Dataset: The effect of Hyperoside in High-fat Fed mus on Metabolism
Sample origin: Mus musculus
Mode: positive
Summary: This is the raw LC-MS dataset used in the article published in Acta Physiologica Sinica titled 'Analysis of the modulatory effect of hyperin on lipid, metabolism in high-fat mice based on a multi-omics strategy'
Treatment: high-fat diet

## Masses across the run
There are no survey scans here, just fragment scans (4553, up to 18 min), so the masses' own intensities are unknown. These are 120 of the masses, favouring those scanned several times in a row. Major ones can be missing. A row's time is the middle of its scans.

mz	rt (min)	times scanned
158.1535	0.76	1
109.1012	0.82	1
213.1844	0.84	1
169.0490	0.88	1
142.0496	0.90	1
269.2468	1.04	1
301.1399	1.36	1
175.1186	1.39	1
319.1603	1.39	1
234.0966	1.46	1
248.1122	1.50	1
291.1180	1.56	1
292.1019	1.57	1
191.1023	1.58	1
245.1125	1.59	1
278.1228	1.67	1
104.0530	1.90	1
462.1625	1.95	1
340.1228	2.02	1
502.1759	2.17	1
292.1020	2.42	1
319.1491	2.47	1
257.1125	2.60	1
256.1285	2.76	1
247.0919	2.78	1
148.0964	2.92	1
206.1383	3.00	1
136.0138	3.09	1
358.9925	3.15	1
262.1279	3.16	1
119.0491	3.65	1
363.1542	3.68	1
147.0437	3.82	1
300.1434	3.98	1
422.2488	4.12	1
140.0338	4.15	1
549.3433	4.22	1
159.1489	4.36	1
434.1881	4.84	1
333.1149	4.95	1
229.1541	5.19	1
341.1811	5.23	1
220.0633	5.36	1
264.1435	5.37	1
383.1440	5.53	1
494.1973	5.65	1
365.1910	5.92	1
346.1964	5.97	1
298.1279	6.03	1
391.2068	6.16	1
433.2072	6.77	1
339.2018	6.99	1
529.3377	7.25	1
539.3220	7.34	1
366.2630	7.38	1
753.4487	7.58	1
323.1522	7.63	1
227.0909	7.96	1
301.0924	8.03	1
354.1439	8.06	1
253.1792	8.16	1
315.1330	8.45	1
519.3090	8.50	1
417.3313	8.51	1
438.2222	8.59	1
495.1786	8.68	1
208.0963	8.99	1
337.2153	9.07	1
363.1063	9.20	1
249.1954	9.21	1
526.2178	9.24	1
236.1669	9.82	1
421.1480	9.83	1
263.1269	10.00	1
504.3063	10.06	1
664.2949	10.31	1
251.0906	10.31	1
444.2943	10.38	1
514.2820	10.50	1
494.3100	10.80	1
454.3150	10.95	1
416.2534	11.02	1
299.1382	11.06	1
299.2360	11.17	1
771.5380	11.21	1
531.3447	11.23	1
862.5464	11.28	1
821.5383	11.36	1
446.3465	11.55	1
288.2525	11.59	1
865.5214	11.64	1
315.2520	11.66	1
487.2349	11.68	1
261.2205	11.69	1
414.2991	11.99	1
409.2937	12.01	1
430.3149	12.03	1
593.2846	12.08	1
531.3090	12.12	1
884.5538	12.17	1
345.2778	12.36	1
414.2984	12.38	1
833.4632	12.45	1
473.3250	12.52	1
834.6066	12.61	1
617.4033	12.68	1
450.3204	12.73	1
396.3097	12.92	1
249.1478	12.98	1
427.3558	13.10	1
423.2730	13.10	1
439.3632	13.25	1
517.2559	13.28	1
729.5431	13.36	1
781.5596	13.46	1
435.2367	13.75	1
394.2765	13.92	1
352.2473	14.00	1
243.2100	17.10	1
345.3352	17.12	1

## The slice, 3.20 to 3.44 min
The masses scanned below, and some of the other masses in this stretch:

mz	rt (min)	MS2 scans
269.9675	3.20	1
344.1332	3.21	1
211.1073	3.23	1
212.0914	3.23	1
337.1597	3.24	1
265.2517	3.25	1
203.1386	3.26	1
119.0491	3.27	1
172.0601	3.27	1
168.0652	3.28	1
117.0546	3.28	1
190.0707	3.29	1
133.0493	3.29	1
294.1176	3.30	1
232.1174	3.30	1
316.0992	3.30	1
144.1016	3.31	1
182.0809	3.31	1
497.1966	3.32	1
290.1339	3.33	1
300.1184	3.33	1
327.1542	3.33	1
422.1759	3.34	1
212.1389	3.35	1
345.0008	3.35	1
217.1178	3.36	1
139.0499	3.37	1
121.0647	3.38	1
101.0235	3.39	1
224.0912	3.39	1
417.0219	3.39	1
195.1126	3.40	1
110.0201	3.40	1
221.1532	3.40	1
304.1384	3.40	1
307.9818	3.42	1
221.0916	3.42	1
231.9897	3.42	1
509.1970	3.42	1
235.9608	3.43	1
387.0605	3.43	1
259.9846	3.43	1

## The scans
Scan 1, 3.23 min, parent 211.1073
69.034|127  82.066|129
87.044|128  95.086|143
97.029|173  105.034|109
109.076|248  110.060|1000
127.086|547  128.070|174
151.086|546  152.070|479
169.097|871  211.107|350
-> Ion formula C10H15N2O3+; adduct and structure open. Confidence 0.99.
Peak assignments:
  m/z 211.107 C10H15N2O3+ (precursor)
  m/z 169.097 C8H13N2O2+ loss of C2H2O
  m/z 152.070 C8H10NO2+ loss of C2H5NO
  m/z 151.086 C8H11N2O+ loss of C2H4O2
  m/z 128.070 C6H10NO2+ loss of C4H5NO
  m/z 127.086 C6H11N2O+ loss of C4H4O2
  m/z 110.060 C6H8NO+ loss of C4H7NO2
  m/z 109.076 C6H9N2+ loss of C4H6O3
  m/z 105.034 C7H5O+ loss of C3H10N2O2
  m/z 97.029 C5H5O2+ loss of C5H10N2O
  m/z 95.086 C7H11+ loss of C3H4N2O3
  m/z 87.044 C4H7O2+ loss of C6H8N2O
  m/z 82.066 C5H8N+ loss of C5H7NO3
  m/z 69.034 C4H5O+ loss of C6H10N2O2

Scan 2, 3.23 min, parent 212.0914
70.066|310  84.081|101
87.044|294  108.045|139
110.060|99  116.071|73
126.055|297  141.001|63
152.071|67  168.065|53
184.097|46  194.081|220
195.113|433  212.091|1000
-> Ion formula C10H14NO4+; adduct and structure open. Confidence 0.99.
Peak assignments:
  m/z 212.091 C10H14NO4+ (precursor)
  m/z 194.081 C10H12NO3+ loss of H2O
  m/z 184.097 C9H14NO3+ loss of CO
  m/z 168.065 C8H10NO3+ loss of C2H4O
  m/z 152.071 C8H10NO2+ loss of C2H4O2
  m/z 126.055 C6H8NO2+ loss of C4H6O2
  m/z 116.071 C5H10NO2+ loss of C5H4O2
  m/z 110.060 C6H8NO+ loss of C4H6O3
  m/z 108.045 C6H6NO+ loss of C4H8O3
  m/z 87.044 C4H7O2+ loss of C6H7NO2
  m/z 84.081 C5H10N+ loss of C5H4O4
  m/z 70.066 C4H8N+ loss of C6H6O4

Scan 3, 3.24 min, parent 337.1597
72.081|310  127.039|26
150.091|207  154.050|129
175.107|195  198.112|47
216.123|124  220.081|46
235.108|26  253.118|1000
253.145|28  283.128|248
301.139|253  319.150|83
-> C13H25N2O8+; most likely C13H24N2O8 as [M+H]+. No structure assigned. Confidence 0.97. Class: Carboxylic acids and derivatives.
Peak assignments:
  m/z 319.150 C13H23N2O7+ loss of H2O
  m/z 301.139 C13H21N2O6+ loss of 2 H2O
  m/z 283.128 C13H19N2O5+ loss of 3 H2O
  m/z 253.118 C12H17N2O4+
  m/z 220.081 C8H14NO6+ loss of C5H11NO2
  m/z 216.123 C10H18NO4+ loss of C3H7NO4
  m/z 198.112 C10H16NO3+ loss of C3H9NO5
  m/z 175.107 C7H15N2O3+ loss of C6H10O5
  m/z 154.050 C7H8NO3+
  m/z 150.091 C9H12NO+
  m/z 72.081 C4H10N+

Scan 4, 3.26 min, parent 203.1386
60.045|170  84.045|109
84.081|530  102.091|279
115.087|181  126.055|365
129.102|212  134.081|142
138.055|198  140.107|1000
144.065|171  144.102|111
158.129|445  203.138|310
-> C9H19N2O3+; most likely C9H18N2O3 as [M+H]+. No structure assigned. Confidence 0.84. Class: Carboxylic acids and derivatives.
Peak assignments:
  m/z 203.138 C9H19N2O3+ (precursor)
  m/z 144.102 C7H14NO2+ loss of C2H5NO
  m/z 144.065 C6H10NO3+ loss of C3H9N
  m/z 140.107 C8H14NO+ loss of CH5NO2
  m/z 134.081 C5H12NO3+ loss of C4H7N
  m/z 129.102 C6H13N2O+ loss of C3H6O2
  m/z 126.055 C6H8NO2+
  m/z 115.087 C5H11N2O+ loss of C4H8O2
  m/z 102.091 C5H12NO+ loss of C4H7NO2
  m/z 84.081 C5H10N+ loss of C4H9NO3
  m/z 84.045 C4H6NO+ loss of C5H13NO2
  m/z 60.045 C2H6NO+ loss of C7H13NO2

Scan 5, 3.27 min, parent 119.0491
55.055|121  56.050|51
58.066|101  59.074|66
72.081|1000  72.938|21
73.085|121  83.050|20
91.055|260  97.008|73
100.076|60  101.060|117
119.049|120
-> Tentative composition C8H7O+. The call may need more than this one scan.

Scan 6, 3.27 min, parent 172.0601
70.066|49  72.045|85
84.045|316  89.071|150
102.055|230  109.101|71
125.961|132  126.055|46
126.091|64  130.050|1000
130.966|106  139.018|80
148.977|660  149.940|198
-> Tentatively N-acetyl-dl-glutamic acid, CC(=O)NC(CCC(=O)O)C(=O)O (C7H11NO5, [M+H-H2O]+). Confidence 0.63. Class: Carboxylic acids and derivatives.
Peak assignments:
  m/z 130.050 C5H8NO3+ loss of C2H2O
  m/z 126.055 C6H8NO2+ loss of CH2O2
  m/z 102.055 C4H8NO2+ loss of C3H2O2
  m/z 84.045 C4H6NO+ loss of C3H4O3
  m/z 72.045 C3H6NO+ loss of C4H4O3
  m/z 70.066 C4H8N+ loss of C3H2O4
Candidates for C7H11NO5 [M+H-H2O]+, with the chance of each:
  N-acetyl-dl-glutamic acid, CC(=O)NC(CCC(=O)O)C(=O)O 0.63
  something else 0.37

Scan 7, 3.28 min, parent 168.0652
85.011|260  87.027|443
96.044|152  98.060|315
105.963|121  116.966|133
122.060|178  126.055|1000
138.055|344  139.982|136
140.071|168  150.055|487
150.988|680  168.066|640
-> Ion formula C8H10NO3+; adduct and structure open. Confidence 0.99.
Peak assignments:
  m/z 168.066 C8H10NO3+ (precursor)
  m/z 150.055 C8H8NO2+ loss of H2O
  m/z 140.071 C7H10NO2+ loss of CO
  m/z 138.055 C7H8NO2+ loss of CH2O
  m/z 126.055 C6H8NO2+ loss of C2H2O
  m/z 122.060 C7H8NO+ loss of CH2O2
  m/z 98.060 C5H8NO+ loss of C3H2O2
  m/z 96.044 C5H6NO+ loss of C3H4O2

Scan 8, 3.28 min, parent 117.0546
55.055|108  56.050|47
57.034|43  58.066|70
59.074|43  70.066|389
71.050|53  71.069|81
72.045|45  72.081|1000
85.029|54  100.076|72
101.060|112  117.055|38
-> By mass alone: 101.060 C5H9O2+. Formula: undetermined. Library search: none.

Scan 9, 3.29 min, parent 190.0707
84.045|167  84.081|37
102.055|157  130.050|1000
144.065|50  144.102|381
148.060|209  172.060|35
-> Comes out with scan 6, and the two masses fit one molecule, C7H11NO5, as [M+H-H2O]+ there and [M+H]+ here. C7H11NO5, seen as [M+H]+. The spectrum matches N-acetyl-dl-glutamic acid, CC(=O)NC(CCC(=O)O)C(=O)O (MSI level 2).
Peak assignments:
  m/z 172.060 C7H10NO4+ loss of H2O
  m/z 148.060 C5H10NO4+ loss of C2H2O
  m/z 144.065 C6H10NO3+ loss of CH2O2
  m/z 130.050 C5H8NO3+ (*CC(NC(C)=O)C(=O)O)
  m/z 102.055 C4H8NO2+ loss of C3H4O3
  m/z 84.081 C5H10N+ loss of C2H2O5
  m/z 84.045 C4H6NO+ loss of C3H6O4

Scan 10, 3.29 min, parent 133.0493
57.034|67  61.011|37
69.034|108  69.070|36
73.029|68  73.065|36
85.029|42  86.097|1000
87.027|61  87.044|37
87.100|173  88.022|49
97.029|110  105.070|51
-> Losses from the precursor: 2 H2O to 97.029, CH2O2 + H2O to 69.034. Formula: undetermined. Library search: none.

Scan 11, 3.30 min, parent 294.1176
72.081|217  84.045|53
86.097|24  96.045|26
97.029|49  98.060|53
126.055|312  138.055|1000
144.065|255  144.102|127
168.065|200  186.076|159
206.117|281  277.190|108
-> [M+H]+ of C11H19NO8; probably N-Acetylmuramic Acid, CC(=O)NC1C(O)OC(CO)C(O)C1OC(C)C(=O)O or a near isomer. Confidence 0.87.
Peak assignments:
  m/z 186.076 C8H12NO4+ loss of C3H8O4
  m/z 168.065 C8H10NO3+
  m/z 144.102 C7H14NO2+ loss of C4H6O6
  m/z 144.065 C6H10NO3+ loss of C5H10O5
  m/z 138.055 C7H8NO2+
  m/z 126.055 C6H8NO2+ loss of C5H12O6
  m/z 98.060 C5H8NO+ loss of C6H12O7
  m/z 97.029 C5H5O2+ loss of C6H15NO6
  m/z 84.045 C4H6NO+
  m/z 72.081 C4H10N+
Candidates for C11H19NO8 [M+H]+, with the chance of each:
  N-Acetylmuramic Acid, CC(=O)NC1C(O)OC(CO)C(O)C1OC(C)C(=O)O 0.61
  something else 0.39

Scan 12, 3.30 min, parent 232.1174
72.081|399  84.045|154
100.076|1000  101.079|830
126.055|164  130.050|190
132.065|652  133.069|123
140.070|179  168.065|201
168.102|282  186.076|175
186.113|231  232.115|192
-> C10H18NO5+; most likely C10H17NO5 as [M+H]+. No structure assigned. Confidence 0.91.
Peak assignments:
  m/z 186.113 C9H16NO3+ loss of CH2O2
  m/z 186.076 C8H12NO4+ loss of C2H6O
  m/z 168.102 C9H14NO2+ loss of CH2O2 + H2O
  m/z 168.065 C8H10NO3+
  m/z 140.070 C7H10NO2+ loss of C3H8O3
  m/z 132.065 C5H10NO3+ loss of C5H8O2
  m/z 130.050 C5H8NO3+ loss of C5H10O2
  m/z 126.055 C6H8NO2+ loss of C4H10O3
  m/z 100.076 C5H10NO+ loss of C5H8O4
  m/z 84.045 C4H6NO+ loss of C6H12O4
  m/z 72.081 C4H10N+ loss of C6H8O5
Candidates for C10H17NO5 [M+H]+, with the chance of each:
  CC(C)C(C(=O)O)N1CC(O)CC1C(=O)O 0.28
  something else 0.72

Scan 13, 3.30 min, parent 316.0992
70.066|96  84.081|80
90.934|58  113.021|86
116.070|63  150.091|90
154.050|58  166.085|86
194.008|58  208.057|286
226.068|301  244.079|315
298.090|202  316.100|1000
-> [M+Na]+ of C11H19NO8, probably N-Acetylmuramic Acid, CC(=O)NC1C(O)OC(CO)C(O)C1OC(C)C(=O)O. Confidence 0.80. Class: Organooxygen compounds.
Peak assignments:
  m/z 316.100 C11H19NNaO8+ (precursor)
  m/z 298.090 C11H17NNaO7+ loss of H2O
  m/z 244.079 C8H15NNaO6+ loss of C3H4O2
  m/z 226.068 C8H13NNaO5+ loss of C3H6O3
  m/z 208.057 C8H11NNaO4+ loss of C3H8O4
  m/z 154.050 C7H8NO3+
  m/z 150.091 C9H12NO+
  m/z 116.070 C5H10NO2+
  m/z 113.021 C3H6NaO3+
  m/z 84.081 C5H10N+
  m/z 70.066 C4H8N+
Candidates for C11H19NO8 [M+Na]+, with the chance of each:
  N-Acetylmuramic Acid, CC(=O)NC1C(O)OC(CO)C(O)C1OC(C)C(=O)O 0.87
  something else 0.13

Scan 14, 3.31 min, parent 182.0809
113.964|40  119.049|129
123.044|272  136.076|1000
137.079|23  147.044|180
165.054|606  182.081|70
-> Level 2: Tyrosine | C9H11NO3 | [M+H]+ | NC(Cc1ccc(O)cc1)C(=O)O.
Peak assignments:
  m/z 182.081 C9H12NO3+ (precursor)
  m/z 165.054 C9H9O3+ loss of NH3
  m/z 147.044 C9H7O2+ loss of H2O + NH3
  m/z 136.076 C8H10NO+ loss of CH2O2
  m/z 123.044 C7H7O2+ loss of C2H5NO
  m/z 119.049 C8H7O+ loss of CH5NO2

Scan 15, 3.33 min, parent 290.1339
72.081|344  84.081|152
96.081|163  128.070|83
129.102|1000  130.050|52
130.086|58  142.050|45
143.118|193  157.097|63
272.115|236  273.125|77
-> Tentative composition C11H20N3O6+. Confidence 0.67.
Peak assignments:
  m/z 157.097 C7H13N2O2+ loss of C4H7NO4
  m/z 143.118 C7H15N2O+ loss of C4H5NO5
  m/z 142.050 C6H8NO3+ loss of C5H12N2O3
  m/z 130.086 C6H12NO2+ loss of C5H8N2O4
  m/z 130.050 C5H8NO3+ loss of C6H12N2O3
  m/z 129.102 C6H13N2O+ loss of C5H7NO5
  m/z 128.070 C6H10NO2+ loss of C5H10N2O4
  m/z 96.081 C6H10N+ loss of C5H10N2O6
  m/z 84.081 C5H10N+
  m/z 72.081 C4H10N+
Candidates for C11H19N3O6 [M+H]+, with the chance of each:
  Gly-Val-Asp, CC(C)C(NC(=O)CN)C(=O)NC(CC(=O)O)C(=O)O 0.29
  something else 0.71

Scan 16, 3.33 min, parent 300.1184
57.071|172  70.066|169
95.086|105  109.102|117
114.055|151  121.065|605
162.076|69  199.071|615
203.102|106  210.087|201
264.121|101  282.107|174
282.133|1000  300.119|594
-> By mass alone: 162.076 C6H12NO4+, 121.065 C8H9O+, 114.055 C5H8NO2+, 95.086 C7H11+. Formula: undetermined. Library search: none.

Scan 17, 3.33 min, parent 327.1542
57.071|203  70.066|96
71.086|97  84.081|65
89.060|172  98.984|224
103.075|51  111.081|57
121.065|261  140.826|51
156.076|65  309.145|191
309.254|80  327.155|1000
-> Tentative composition C15H23N2O6+. Confidence 0.55.
Peak assignments:
  m/z 327.155 C15H23N2O6+ (precursor)
  m/z 309.145 C15H21N2O5+ loss of H2O
  m/z 121.065 C8H9O+
  m/z 111.081 C7H11O+
  m/z 103.075 C5H11O2+
  m/z 89.060 C4H9O2+
  m/z 84.081 C5H10N+
  m/z 71.086 C5H11+
  m/z 70.066 C4H8N+
  m/z 57.071 C4H9+

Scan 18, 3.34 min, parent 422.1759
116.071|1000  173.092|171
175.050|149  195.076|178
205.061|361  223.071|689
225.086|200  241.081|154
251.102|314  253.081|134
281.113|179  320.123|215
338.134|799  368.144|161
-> C16H28N3O10+; most likely C16H27N3O10 as [M+H]+. No structure assigned. Confidence 0.95.
Peak assignments:
  m/z 338.134 C15H20N3O6+
  m/z 281.113 C13H17N2O5+
  m/z 241.081 C10H13N2O5+ loss of C6H15NO5
  m/z 225.086 C10H13N2O4+ loss of C6H15NO6
  m/z 223.071 C10H11N2O4+
  m/z 205.061 C10H9N2O3+
  m/z 195.076 C9H11N2O3+
  m/z 175.050 C9H7N2O2+
  m/z 173.092 C7H13N2O3+
  m/z 116.071 C5H10NO2+
Candidates for C16H27N3O10 [M+H]+, with the chance of each:
  O=C(NCC(=O)N1CCCC1C(=O)O)C(CO)NCC(=O)C(O)C(O)C(O)CO (in silico) 0.12
  something else 0.88

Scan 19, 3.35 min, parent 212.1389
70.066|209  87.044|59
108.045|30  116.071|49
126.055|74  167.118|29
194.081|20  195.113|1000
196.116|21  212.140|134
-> Ion formula C10H18N3O2+; adduct and structure open. Confidence 0.99.
Peak assignments:
  m/z 212.140 C10H18N3O2+ (precursor)
  m/z 195.113 C10H15N2O2+ loss of NH3
  m/z 126.055 C6H8NO2+ loss of C4H10N2
  m/z 116.071 C5H10NO2+ loss of C5H8N2
  m/z 87.044 C4H7O2+ loss of C6H11N3
  m/z 70.066 C4H8N+ loss of C6H10N2O2
Candidates, with the chance of each:
  O=C1C2CCCN2C(=O)C2CCCN12 as [M+NH4]+ 0.17
  NCCCC1NC(=O)C2CCCN2C1=O as [M+H]+ 0.04
  something else 0.79

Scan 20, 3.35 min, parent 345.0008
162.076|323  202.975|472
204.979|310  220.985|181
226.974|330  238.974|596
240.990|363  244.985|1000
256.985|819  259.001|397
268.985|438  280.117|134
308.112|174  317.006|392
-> Reads as inorganic or metal-containing ion. Confidence 0.80.

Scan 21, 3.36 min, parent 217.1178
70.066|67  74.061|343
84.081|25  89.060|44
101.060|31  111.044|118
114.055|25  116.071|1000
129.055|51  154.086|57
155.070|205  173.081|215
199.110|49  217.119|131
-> Tentatively H-thr-pro-oh, CC(O)C(N)C(=O)N1CCCC1C(=O)O or a related isomer (C9H16N2O4, [M+H]+). Confidence 0.56. Class: Carboxylic acids and derivatives.
Peak assignments:
  m/z 217.119 C9H17N2O4+ (precursor)
  m/z 173.081 C8H13O4+ loss of CH4N2
  m/z 155.070 C8H11O3+ loss of CH6N2O
  m/z 154.086 C8H12NO2+ loss of CH5NO2
  m/z 129.055 C6H9O3+ loss of C3H8N2O
  m/z 116.071 C5H10NO2+ loss of C4H7NO2
  m/z 111.044 C6H7O2+ loss of C3H10N2O2
  m/z 89.060 C4H9O2+ loss of C5H8N2O2
  m/z 74.061 C3H8NO+ loss of C6H9NO3
  m/z 70.066 C4H8N+ loss of C5H9NO4

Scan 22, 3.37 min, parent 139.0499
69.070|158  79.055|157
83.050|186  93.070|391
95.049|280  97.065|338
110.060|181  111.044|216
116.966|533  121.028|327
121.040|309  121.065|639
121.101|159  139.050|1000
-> C6H7N2O2+; most likely C6H6N2O2 as [M+H]+. No structure assigned.

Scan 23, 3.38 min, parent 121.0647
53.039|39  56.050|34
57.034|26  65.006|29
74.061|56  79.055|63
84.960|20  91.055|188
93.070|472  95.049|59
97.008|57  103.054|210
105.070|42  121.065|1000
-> Ion formula C8H9O+; adduct and structure open. Confidence 1.00. Class: Benzene and substituted derivatives.
Peak assignments:
  m/z 121.065 C8H9O+ (precursor)
  m/z 103.054 C8H7+ loss of H2O
  m/z 95.049 C6H7O+ loss of C2H2
  m/z 93.070 C7H9+ loss of CO
  m/z 91.055 C7H7+ loss of CH2O
  m/z 79.055 C6H7+ loss of C2H2O
  m/z 57.034 C3H5O+ loss of C5H4
  m/z 53.039 C4H5+ loss of C4H4O

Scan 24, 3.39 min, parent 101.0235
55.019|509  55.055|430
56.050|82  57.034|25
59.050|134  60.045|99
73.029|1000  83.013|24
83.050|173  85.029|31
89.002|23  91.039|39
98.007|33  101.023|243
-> Ion formula C4H5O3+; adduct and structure open. Confidence 1.00.
Peak assignments:
  m/z 101.023 C4H5O3+ (precursor)
  m/z 73.029 C3H5O2+ loss of CO
  m/z 55.019 C3H3O+ loss of CH2O2

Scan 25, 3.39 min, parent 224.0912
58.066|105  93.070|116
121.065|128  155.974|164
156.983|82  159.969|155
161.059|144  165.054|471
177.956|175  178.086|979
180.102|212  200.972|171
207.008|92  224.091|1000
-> C11H14NO4+; most likely C11H13NO4 as [M+H]+. No structure assigned. Confidence 0.89.
Peak assignments:
  m/z 224.091 C11H14NO4+ (precursor)
  m/z 180.102 C10H14NO2+ loss of CO2
  m/z 178.086 C10H12NO2+ loss of CH2O2
  m/z 165.054 C9H9O3+ loss of C2H5NO
  m/z 161.059 C10H9O2+ loss of CH5NO2
  m/z 121.065 C8H9O+ loss of C3H5NO3
  m/z 93.070 C7H9+ loss of C4H5NO4
  m/z 58.066 C3H8N+ loss of C8H6O4

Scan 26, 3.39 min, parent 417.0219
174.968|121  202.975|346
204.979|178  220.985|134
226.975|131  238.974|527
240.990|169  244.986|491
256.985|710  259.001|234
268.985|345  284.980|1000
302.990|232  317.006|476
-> Reads as inorganic or metal-containing ion. Confidence 0.65.

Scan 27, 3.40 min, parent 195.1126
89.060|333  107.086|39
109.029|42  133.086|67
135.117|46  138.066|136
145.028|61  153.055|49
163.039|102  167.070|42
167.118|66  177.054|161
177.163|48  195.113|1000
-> Tentative composition C10H15N2O2+.

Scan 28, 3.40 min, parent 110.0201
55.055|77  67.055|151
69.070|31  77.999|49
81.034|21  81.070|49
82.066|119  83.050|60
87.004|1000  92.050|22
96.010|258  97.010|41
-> Formula: undetermined. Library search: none.

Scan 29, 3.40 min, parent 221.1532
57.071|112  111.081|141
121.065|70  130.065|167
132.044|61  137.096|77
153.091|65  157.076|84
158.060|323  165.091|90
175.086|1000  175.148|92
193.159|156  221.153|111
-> Tentative composition C14H21O2+. Some main peaks are unassigned, so the spectrum may be mixed.

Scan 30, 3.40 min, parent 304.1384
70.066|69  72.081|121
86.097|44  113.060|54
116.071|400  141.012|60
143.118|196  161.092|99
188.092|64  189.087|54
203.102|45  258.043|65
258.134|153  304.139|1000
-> Ion formula C13H22NO7+; adduct and structure open. Confidence 0.91. Class: Carboxylic acids and derivatives.
Peak assignments:
  m/z 304.139 C13H22NO7+ (precursor)
  m/z 258.134 C12H20NO5+ loss of CH2O2
  m/z 188.092 C8H14NO4+ loss of C5H8O3
  m/z 116.071 C5H10NO2+ loss of C8H12O5
  m/z 113.060 C6H9O2+ loss of C7H13NO5
  m/z 86.097 C5H12N+
  m/z 72.081 C4H10N+
  m/z 70.066 C4H8N+

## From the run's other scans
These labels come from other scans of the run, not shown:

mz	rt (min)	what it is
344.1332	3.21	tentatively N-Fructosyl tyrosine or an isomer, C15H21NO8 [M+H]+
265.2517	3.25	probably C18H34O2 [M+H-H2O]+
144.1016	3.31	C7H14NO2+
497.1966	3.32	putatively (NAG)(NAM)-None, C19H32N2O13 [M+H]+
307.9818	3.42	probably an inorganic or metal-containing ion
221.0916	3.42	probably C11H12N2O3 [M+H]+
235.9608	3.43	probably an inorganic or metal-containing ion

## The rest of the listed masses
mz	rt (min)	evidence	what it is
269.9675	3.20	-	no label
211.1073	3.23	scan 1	C10H15N2O3+
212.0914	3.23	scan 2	C10H14NO4+
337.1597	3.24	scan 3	probably C13H24N2O8 [M+H]+
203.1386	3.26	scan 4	probably C9H18N2O3 [M+H]+
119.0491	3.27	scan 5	tentatively C8H7O+
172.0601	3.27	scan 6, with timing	probably [M+H-H2O]+ of the molecule that gives 190.0707 (putatively N-acetyl-dl-glutamic acid)
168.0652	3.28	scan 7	C8H10NO3+
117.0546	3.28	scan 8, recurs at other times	no label (perhaps background, or a peak's tail)
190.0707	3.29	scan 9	putatively N-acetyl-dl-glutamic acid, C7H11NO5 [M+H]+
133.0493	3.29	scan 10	no label
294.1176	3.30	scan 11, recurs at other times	likely N-Acetylmuramic Acid or an isomer, C11H19NO8 [M+H]+ (perhaps background, or a peak's tail)
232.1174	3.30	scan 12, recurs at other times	probably C10H17NO5 [M+H]+ (perhaps background, or a peak's tail)
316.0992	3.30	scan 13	likely N-Acetylmuramic Acid, C11H19NO8 [M+Na]+
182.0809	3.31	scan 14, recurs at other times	putatively Tyrosine, C9H11NO3 [M+H]+ (perhaps background, or a peak's tail)
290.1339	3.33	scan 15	tentatively C11H20N3O6+
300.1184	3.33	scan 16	no label
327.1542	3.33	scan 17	tentatively C15H23N2O6+
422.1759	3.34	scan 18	probably C16H27N3O10 [M+H]+
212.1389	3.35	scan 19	C10H18N3O2+
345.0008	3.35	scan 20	probably an inorganic or metal-containing ion
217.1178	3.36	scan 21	tentatively H-thr-pro-oh or an isomer, C9H16N2O4 [M+H]+
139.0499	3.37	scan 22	probably C6H6N2O2 [M+H]+
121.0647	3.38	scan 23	C8H9O+
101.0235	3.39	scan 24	C4H5O3+
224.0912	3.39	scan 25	probably C11H13NO4 [M+H]+
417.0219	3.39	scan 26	probably an inorganic or metal-containing ion
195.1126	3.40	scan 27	tentatively C10H15N2O2+
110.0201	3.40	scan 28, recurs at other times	no label (perhaps background, or a peak's tail)
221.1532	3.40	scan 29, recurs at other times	tentatively C14H21O2+ (the spectrum may be mixed) (perhaps background, or a peak's tail)
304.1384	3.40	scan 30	C13H22NO7+
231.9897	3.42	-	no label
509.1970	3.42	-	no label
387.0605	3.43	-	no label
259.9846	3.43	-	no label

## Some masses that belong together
- At 3.29 min, 2 masses probably come from one molecule, putatively N-acetyl-dl-glutamic acid (C7H11NO5): 190.0707 [M+H]+ and 172.0601 [M+H-H2O]+.